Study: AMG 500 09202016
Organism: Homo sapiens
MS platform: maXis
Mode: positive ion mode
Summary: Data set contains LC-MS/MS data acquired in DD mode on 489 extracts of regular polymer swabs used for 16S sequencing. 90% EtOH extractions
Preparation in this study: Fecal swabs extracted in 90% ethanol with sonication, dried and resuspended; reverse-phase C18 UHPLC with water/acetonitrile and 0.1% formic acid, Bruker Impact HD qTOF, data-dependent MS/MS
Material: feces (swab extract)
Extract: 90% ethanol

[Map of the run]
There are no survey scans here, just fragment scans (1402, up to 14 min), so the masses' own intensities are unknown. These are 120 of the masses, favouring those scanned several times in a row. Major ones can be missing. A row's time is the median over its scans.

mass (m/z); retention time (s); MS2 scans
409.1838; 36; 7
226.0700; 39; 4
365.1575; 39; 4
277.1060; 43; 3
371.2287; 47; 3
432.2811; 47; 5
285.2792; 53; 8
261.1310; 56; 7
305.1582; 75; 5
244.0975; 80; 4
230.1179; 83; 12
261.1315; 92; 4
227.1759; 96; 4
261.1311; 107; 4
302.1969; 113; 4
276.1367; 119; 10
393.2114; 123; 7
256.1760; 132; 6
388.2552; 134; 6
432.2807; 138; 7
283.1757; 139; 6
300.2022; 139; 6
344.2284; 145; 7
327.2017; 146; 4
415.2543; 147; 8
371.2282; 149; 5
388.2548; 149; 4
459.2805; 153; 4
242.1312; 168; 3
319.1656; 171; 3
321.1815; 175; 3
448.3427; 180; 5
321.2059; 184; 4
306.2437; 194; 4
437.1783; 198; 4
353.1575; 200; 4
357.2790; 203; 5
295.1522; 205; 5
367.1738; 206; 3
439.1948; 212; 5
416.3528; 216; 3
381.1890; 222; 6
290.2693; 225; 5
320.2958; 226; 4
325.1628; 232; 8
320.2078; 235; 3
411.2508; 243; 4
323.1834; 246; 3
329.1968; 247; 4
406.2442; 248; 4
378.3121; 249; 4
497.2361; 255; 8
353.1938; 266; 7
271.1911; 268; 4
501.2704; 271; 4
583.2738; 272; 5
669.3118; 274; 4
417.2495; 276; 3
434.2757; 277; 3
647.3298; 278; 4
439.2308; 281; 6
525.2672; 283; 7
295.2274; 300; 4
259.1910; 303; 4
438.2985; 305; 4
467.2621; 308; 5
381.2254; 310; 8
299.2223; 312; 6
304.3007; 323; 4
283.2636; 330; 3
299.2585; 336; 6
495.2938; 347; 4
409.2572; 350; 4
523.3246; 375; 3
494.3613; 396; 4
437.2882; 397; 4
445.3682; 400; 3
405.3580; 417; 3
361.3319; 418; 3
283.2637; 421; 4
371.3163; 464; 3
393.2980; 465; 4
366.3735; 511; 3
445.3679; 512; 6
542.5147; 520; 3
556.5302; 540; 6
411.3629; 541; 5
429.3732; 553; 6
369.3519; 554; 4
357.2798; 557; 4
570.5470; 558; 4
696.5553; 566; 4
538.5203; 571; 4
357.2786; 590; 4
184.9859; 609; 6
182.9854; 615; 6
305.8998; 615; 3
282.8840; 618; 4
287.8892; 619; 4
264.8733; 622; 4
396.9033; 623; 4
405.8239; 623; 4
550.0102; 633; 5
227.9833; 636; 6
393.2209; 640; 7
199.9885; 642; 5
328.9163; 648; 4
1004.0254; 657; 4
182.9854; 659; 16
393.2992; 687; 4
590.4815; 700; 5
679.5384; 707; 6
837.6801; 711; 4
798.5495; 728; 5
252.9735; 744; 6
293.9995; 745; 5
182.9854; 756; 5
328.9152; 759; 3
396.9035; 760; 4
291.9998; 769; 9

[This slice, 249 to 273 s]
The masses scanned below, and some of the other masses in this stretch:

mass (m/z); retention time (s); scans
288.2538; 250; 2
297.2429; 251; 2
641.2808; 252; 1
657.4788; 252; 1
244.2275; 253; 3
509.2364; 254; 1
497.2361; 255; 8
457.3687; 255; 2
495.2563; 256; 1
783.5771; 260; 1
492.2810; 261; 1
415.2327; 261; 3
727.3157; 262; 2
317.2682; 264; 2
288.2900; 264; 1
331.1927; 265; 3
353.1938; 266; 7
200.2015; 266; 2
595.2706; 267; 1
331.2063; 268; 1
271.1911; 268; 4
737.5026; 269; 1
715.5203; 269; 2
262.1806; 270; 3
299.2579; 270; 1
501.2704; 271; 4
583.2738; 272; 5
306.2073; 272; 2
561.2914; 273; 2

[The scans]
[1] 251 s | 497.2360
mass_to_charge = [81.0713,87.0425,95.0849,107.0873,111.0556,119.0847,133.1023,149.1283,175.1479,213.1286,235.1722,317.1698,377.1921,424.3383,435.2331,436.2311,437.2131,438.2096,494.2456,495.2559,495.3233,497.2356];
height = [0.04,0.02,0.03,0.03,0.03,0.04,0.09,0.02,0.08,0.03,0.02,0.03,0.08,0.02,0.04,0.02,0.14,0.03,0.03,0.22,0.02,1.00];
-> Best ion formula, uncertain: C26H35F2O7+. Estimated probability 0.55.
Annotated peaks: 497.2356 C26H35F2O7+ precursor; 437.2131 C24H31F2O5+ (C2H4O2 lost); 435.2331 C25H33F2O4+ (CH2O3 lost); 317.1698 C23H22F+; 213.1286 C12H18FO2+; 175.1479 C13H19+; 133.1023 C7H14FO+; 119.0847 C9H11+; 107.0873 C5H12FO+; 95.0849 C7H11+

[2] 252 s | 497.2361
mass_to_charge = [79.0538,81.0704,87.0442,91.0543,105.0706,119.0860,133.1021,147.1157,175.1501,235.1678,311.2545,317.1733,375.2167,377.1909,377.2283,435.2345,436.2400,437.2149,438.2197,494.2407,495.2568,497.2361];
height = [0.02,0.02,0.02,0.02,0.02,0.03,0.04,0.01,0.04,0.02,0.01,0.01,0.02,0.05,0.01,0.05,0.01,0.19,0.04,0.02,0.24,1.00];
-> Best ion formula, uncertain: C23H38NaO10+.

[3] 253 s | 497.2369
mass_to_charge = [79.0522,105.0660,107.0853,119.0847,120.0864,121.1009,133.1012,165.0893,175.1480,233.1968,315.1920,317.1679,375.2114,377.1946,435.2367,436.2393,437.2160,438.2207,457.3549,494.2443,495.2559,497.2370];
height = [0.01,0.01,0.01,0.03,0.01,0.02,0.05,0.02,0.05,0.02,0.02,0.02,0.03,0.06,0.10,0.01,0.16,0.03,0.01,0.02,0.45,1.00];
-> Best ion formula, uncertain: C23H38NaO10+.

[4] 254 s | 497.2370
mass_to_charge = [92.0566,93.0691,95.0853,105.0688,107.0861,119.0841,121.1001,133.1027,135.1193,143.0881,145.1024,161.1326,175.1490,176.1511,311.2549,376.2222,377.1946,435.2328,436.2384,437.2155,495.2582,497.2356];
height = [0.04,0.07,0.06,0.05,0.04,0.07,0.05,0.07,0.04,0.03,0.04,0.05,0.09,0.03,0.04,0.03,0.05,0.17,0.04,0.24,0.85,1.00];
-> Best ion formula, uncertain: C23H38NaO10+. This scan alone may not settle the call.

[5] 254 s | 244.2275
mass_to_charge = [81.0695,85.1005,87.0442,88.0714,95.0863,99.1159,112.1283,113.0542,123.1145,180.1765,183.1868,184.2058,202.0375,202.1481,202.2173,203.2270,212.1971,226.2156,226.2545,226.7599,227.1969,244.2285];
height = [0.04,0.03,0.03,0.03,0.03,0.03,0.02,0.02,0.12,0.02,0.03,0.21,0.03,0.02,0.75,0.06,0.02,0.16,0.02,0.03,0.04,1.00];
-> C14H30NO2+; most likely C14H29NO2 as [M+H]+. No structure assigned. This scan alone may not settle the call. Estimated probability 0.76.
Annotated peaks: 244.2285 C14H30NO2+ precursor; 226.2156 C14H28NO+ (H2O lost); 202.2173 C12H28NO+ (C2H2O lost); 184.2058 C12H26N+ (C2H4O2 lost); 99.1159 C7H15+; 87.0442 C4H7O2+; 81.0695 C6H9+
Structure candidates for C14H29NO2 [M+H]+, most likely first: N-lauroylethanolamine, CCCCCCCCCCCC(=O)NCCO (19%); none of these (81%)

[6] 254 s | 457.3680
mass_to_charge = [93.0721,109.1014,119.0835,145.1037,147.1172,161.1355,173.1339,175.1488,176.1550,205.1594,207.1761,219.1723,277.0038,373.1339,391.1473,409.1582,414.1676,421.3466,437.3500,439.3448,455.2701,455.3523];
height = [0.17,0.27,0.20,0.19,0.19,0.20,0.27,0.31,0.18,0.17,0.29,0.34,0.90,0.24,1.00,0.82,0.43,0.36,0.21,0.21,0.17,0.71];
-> The ion is C30H49O3+. Much of the strong signal is not assigned to this ion.

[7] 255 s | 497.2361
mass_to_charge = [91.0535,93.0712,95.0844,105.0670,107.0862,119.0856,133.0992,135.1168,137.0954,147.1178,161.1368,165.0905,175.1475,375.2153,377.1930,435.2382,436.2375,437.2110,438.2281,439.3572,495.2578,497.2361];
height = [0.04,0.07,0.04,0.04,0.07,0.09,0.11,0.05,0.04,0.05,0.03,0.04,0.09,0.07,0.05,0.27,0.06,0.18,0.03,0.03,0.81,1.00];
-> Best ion formula, uncertain: C23H38NaO10+. This scan alone may not settle the call.

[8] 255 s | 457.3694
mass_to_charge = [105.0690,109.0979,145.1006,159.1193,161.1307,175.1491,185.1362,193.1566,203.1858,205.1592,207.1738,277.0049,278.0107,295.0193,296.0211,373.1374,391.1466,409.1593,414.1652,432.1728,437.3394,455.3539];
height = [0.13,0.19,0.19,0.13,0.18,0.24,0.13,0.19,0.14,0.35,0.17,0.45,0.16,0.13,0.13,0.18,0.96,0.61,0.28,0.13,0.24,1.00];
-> Best ion formula, uncertain: C30H49O3+. This scan alone may not settle the call. Much of the strong signal is not assigned to this ion.

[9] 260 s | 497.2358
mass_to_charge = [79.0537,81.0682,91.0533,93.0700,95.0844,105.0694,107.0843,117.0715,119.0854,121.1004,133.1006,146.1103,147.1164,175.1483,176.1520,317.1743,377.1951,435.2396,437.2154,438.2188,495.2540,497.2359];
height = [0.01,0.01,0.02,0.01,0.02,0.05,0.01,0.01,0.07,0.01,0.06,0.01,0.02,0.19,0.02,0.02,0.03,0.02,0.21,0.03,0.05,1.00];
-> Best ion formula, uncertain: C23H38NaO10+. Estimated probability 0.68.
Annotated peaks: 497.2359 C23H38NaO10+ precursor; 437.2154 C21H34NaO8+ (C2H4O2 lost); 377.1951 C21H29O6+; 175.1483 C13H19+; 147.1164 C11H15+; 133.1006 C10H13+; 121.1004 C9H13+; 119.0854 C9H11+; 105.0694 C8H9+; 93.0700 C7H9+; 91.0533 C7H7+; 79.0537 C6H7+

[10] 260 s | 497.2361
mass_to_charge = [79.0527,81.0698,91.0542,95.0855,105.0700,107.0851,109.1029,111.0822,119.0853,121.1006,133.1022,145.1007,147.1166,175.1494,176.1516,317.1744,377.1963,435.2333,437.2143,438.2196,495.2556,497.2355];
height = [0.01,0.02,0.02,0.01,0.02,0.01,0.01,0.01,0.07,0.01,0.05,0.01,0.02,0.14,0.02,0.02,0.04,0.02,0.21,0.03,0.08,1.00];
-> Best ion formula, uncertain: C23H38NaO10+. Estimated probability 0.68.
Annotated peaks: 497.2355 C23H38NaO10+ precursor; 437.2143 C21H34NaO8+ (C2H4O2 lost); 377.1963 C21H29O6+; 147.1166 C11H15+; 145.1007 C11H13+; 121.1006 C9H13+; 119.0853 C9H11+; 107.0851 C8H11+; 105.0700 C8H9+; 95.0855 C7H11+; 91.0542 C7H7+; 81.0698 C6H9+

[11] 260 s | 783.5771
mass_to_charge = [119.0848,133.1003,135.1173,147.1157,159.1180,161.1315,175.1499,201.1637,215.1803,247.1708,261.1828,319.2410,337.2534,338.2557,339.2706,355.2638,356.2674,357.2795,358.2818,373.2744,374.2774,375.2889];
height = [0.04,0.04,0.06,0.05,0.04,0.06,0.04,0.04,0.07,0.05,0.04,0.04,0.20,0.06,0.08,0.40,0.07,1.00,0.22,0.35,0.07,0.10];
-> [M+H]+ of C48H78O8; a weak lead is CC(CCC(=O)O)C1CCC2C3C(O)CC4CC(OC(=O)CCC(C)C5CCC6C7C(O)CC8CC(O)CCC8(C)C7CC(O)C56C)CCC4(C)C3CCC12C or something close to it. Estimated probability 0.51.
Annotated peaks: 375.2889 C24H39O3+; 373.2744 C24H37O3+; 357.2795 C24H37O2+; 355.2638 C24H35O2+; 337.2534 C24H33O+; 319.2410 C24H31+; 215.1803 C16H23+; 161.1315 C12H17+; 135.1173 C10H15+; 119.0848 C9H11+
Structure candidates for C48H78O8 [M+H]+, most likely first: CC(CCC(=O)O)C1CCC2C3C(O)CC4CC(OC(=O)CCC(C)C5CCC6C7C(O)CC8CC(O)CCC8(C)C7CC(O)C56C)CCC4(C)C3CCC12C (38%); CC(CCC(=O)OC1CCC2(C)C(C1)CC(O)C1C2CC(O)C2(C)C(C(C)CCC(=O)O)CCC12)C1CCC2C3CCC4CC(O)CCC4(C)C3CC(O)C12C (10%); CC(CCC(=O)OC1CCC2(C)C(C1)CC(O)C1C2CC(O)C2(C)C(C(C)CCC(=O)O)CCC12)C1CCC2C3C(O)CC4CC(O)CCC4(C)C3CCC12C (7%); none of these (45%)

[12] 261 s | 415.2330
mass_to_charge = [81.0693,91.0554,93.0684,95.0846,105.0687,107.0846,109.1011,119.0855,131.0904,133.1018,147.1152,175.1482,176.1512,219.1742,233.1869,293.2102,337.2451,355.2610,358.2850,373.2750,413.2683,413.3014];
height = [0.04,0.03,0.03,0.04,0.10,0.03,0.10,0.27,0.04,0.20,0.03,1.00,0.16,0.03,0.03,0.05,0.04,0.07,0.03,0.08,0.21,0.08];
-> C21H35O8+; most likely C21H34O8 as [M+H]+. No structure assigned. This scan alone may not settle the call. Estimated probability 0.72.
Annotated peaks: 293.2102 C18H29O3+; 175.1482 C13H19+; 133.1018 C10H13+; 119.0855 C9H11+; 109.1011 C8H13+; 95.0846 C7H11+

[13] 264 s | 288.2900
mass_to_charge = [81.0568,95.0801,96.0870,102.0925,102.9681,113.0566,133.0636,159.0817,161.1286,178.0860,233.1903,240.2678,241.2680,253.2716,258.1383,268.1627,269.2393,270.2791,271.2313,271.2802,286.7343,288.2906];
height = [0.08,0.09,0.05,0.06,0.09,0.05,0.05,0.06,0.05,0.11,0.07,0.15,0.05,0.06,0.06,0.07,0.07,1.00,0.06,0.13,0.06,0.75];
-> C17H38NO2+; most likely C17H37NO2 as [M+H]+. No structure assigned. Estimated probability 0.74.
Annotated peaks: 288.2906 C17H38NO2+ precursor; 270.2791 C17H36NO+ (H2O lost); 240.2678 C16H34N+ (CH4O2 lost)

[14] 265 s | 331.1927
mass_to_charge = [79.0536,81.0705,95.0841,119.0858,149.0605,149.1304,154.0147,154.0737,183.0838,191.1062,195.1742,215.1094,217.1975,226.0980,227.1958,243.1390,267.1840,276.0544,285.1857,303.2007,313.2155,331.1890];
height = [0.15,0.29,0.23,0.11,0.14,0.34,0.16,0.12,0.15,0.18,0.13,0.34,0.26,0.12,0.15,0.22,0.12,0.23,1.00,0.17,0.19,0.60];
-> Precursor loses CH2O2 to 285.1857. Low-mass fragments fit 119.0858 C9H11+, 81.0705 C6H9+. Formula: undetermined. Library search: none.

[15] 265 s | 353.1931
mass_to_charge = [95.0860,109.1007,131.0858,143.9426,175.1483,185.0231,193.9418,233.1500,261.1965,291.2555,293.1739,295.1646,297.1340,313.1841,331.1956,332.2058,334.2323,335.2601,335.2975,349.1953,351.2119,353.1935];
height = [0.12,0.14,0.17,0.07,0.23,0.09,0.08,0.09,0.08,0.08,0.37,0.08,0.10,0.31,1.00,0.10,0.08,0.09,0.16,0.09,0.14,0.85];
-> The ion is C17H30NaO6+. This scan alone may not settle the call.

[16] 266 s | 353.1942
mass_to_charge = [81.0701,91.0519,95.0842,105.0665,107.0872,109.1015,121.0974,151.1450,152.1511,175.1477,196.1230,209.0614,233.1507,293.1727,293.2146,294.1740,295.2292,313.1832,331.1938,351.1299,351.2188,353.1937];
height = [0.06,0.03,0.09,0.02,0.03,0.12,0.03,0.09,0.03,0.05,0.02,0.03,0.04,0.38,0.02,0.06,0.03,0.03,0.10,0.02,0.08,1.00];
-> The ion is C17H30NaO6+. This scan alone may not settle the call. Estimated probability 0.93.
Annotated peaks: 353.1937 C17H30NaO6+ precursor; 293.1727 C15H26NaO4+ (C2H4O2 lost); 233.1507 C13H22NaO2+; 175.1477 C13H19+; 109.1015 C8H13+; 81.0701 C6H9+

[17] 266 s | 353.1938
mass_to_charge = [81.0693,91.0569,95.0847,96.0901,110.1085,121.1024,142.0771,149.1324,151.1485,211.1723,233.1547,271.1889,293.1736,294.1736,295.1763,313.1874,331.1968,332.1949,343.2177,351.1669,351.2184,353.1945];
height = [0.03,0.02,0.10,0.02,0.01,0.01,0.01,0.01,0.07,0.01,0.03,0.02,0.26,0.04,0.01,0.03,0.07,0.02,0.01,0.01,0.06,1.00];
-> The ion is C17H30NaO6+. This scan alone may not settle the call. Estimated probability 0.93.
Annotated peaks: 353.1945 C17H30NaO6+ precursor; 293.1736 C17H25O4+; 271.1889 C13H28NaO4+ (C4H2O2 lost); 151.1485 C11H19+; 95.0847 C7H11+; 81.0693 C6H9+

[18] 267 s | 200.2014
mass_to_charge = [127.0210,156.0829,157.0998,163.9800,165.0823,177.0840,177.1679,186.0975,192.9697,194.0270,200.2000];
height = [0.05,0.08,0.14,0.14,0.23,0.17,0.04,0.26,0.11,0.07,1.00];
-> Best ion formula, uncertain: C12H26NO+. Much of the strong signal is not assigned to this ion.

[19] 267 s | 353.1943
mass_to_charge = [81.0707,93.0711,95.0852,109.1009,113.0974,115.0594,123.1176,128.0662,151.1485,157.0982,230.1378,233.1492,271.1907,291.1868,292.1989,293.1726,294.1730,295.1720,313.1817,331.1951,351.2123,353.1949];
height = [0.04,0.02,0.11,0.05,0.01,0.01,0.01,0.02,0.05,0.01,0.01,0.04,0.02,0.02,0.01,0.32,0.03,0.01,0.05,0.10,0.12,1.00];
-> The ion is C17H30NaO6+. This scan alone may not settle the call. Estimated probability 0.93.
Annotated peaks: 353.1949 C17H30NaO6+ precursor; 293.1726 C15H26NaO4+ (C2H4O2 lost); 271.1907 C15H27O4+ (C2H3NaO2 lost); 151.1485 C11H19+; 123.1176 C9H15+; 109.1009 C8H13+; 95.0852 C7H11+; 81.0707 C6H9+

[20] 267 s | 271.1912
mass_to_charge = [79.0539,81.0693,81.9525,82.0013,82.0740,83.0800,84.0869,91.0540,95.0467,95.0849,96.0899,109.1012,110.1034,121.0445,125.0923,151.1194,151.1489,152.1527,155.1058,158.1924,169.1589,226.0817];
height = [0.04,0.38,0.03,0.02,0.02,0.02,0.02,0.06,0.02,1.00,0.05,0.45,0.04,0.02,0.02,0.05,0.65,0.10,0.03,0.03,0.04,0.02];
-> C15H27O4+; most likely C15H26O4 as [M+H]+. No structure assigned. Estimated probability 0.87.
Annotated peaks: 151.1489 C11H19+; 109.1012 C8H13+; 95.0849 C7H11+; 91.0540 C7H7+; 81.0693 C6H9+

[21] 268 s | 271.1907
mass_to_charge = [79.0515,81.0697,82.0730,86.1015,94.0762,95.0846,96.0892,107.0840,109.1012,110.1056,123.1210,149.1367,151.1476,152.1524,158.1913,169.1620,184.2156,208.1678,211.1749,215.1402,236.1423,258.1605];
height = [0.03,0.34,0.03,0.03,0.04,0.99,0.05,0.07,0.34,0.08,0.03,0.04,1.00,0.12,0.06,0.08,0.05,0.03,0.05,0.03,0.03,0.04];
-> C15H27O4+; most likely C15H26O4 as [M+H]+. No structure assigned. This scan alone may not settle the call. Estimated probability 0.84.
Annotated peaks: 151.1476 C11H19+; 109.1012 C8H13+; 95.0846 C7H11+; 81.0697 C6H9+

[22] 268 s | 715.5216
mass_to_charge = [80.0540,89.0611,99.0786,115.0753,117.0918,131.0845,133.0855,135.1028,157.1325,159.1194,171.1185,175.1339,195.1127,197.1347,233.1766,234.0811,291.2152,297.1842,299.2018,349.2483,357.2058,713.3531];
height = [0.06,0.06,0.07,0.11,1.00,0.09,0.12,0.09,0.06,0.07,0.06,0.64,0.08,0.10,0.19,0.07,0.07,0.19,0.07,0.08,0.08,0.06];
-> [M+H]+ of C36H74O13, probably PPG (12), CC(O)COC(C)COC(C)COC(C)COC(C)COC(C)COC(C)COC(C)COC(C)COC(C)COC(C)COC(C)CO. Estimated probability 0.81. Likely class: Organooxygen compounds.
Annotated peaks: 357.2058 C22H29O4+; 297.1842 C20H25O2+; 133.0855 C6H13O3+; 131.0845 C10H11+; 117.0918 C6H13O2+; 115.0753 C6H11O2+
Structure candidates for C36H74O13 [M+H]+, most likely first: PPG (12), CC(O)COC(C)COC(C)COC(C)COC(C)COC(C)COC(C)COC(C)COC(C)COC(C)COC(C)COC(C)CO (81%); none of these (19%)

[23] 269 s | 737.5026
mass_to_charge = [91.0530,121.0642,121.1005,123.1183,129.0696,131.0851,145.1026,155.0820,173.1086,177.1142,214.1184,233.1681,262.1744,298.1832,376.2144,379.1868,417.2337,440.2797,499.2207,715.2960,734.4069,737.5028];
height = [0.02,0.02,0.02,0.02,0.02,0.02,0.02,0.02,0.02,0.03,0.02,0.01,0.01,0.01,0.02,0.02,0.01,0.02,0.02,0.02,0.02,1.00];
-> Comes out with scan 22, and together they fit one molecule, C36H74O13, as [M+H]+ there and [M+Na]+ here. So this ion is probably C36H74NaO13+.

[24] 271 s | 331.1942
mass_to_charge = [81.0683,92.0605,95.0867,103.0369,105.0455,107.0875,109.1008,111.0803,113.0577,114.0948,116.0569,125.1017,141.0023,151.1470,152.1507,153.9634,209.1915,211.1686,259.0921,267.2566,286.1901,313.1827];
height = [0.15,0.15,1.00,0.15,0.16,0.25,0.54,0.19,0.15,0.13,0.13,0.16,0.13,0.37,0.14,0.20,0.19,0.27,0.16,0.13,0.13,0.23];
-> Precursor loses H2O to 313.1827. Low-mass fragments fit 111.0803 C7H11O+, 109.1008 C8H13+. Formula: undetermined. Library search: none.

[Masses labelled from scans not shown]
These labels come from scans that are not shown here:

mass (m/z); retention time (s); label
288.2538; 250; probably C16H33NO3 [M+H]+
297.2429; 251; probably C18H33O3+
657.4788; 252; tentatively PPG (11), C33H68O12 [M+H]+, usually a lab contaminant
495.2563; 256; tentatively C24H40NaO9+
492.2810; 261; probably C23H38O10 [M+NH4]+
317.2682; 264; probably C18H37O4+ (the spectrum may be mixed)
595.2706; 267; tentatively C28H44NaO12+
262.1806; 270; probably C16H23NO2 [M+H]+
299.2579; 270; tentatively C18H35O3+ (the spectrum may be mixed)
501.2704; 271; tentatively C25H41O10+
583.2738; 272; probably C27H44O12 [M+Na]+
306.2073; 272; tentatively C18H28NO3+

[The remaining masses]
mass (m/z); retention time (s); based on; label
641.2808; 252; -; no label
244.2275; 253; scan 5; probably C14H29NO2 [M+H]+
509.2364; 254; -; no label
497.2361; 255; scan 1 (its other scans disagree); tentatively C26H35F2O7+
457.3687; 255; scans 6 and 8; probably C30H49O3+ (the spectrum may be mixed)
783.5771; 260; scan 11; tentatively CC(CCC(=O)O)C1CCC2C3C(O)CC4CC(OC(=O)CCC(C)C5CCC6C7C(O)CC8CC(O)CCC8(C)C7CC(O)C56C)CCC4(C)C3CCC12C or an isomer, C48H78O8 [M+H]+
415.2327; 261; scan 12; probably C21H34O8 [M+H]+
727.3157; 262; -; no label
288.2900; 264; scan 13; probably C17H37NO2 [M+H]+
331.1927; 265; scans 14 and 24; no label
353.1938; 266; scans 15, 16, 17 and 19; probably C17H30NaO6+
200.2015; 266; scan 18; tentatively C12H26NO+ (the spectrum may be mixed)
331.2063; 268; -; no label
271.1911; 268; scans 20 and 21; probably C15H26O4 [M+H]+
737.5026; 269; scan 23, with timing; probably [M+Na]+ of the molecule that gives 715.5203 (likely PPG (12)), usually a lab contaminant
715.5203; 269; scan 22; likely PPG (12), C36H74O13 [M+H]+, usually a lab contaminant
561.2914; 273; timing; probably [M+H]+ of the molecule that gives 583.2738 (C27H44O12)

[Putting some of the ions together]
- At 269 s, 2 masses probably come from one molecule, likely PPG (12) (C36H74O13), usually a lab contaminant: 715.5203 [M+H]+ and 737.5026 [M+Na]+.
- At 272 s, 2 masses probably come from one molecule, C27H44O12: 583.2738 [M+Na]+ and 561.2914 [M+H]+.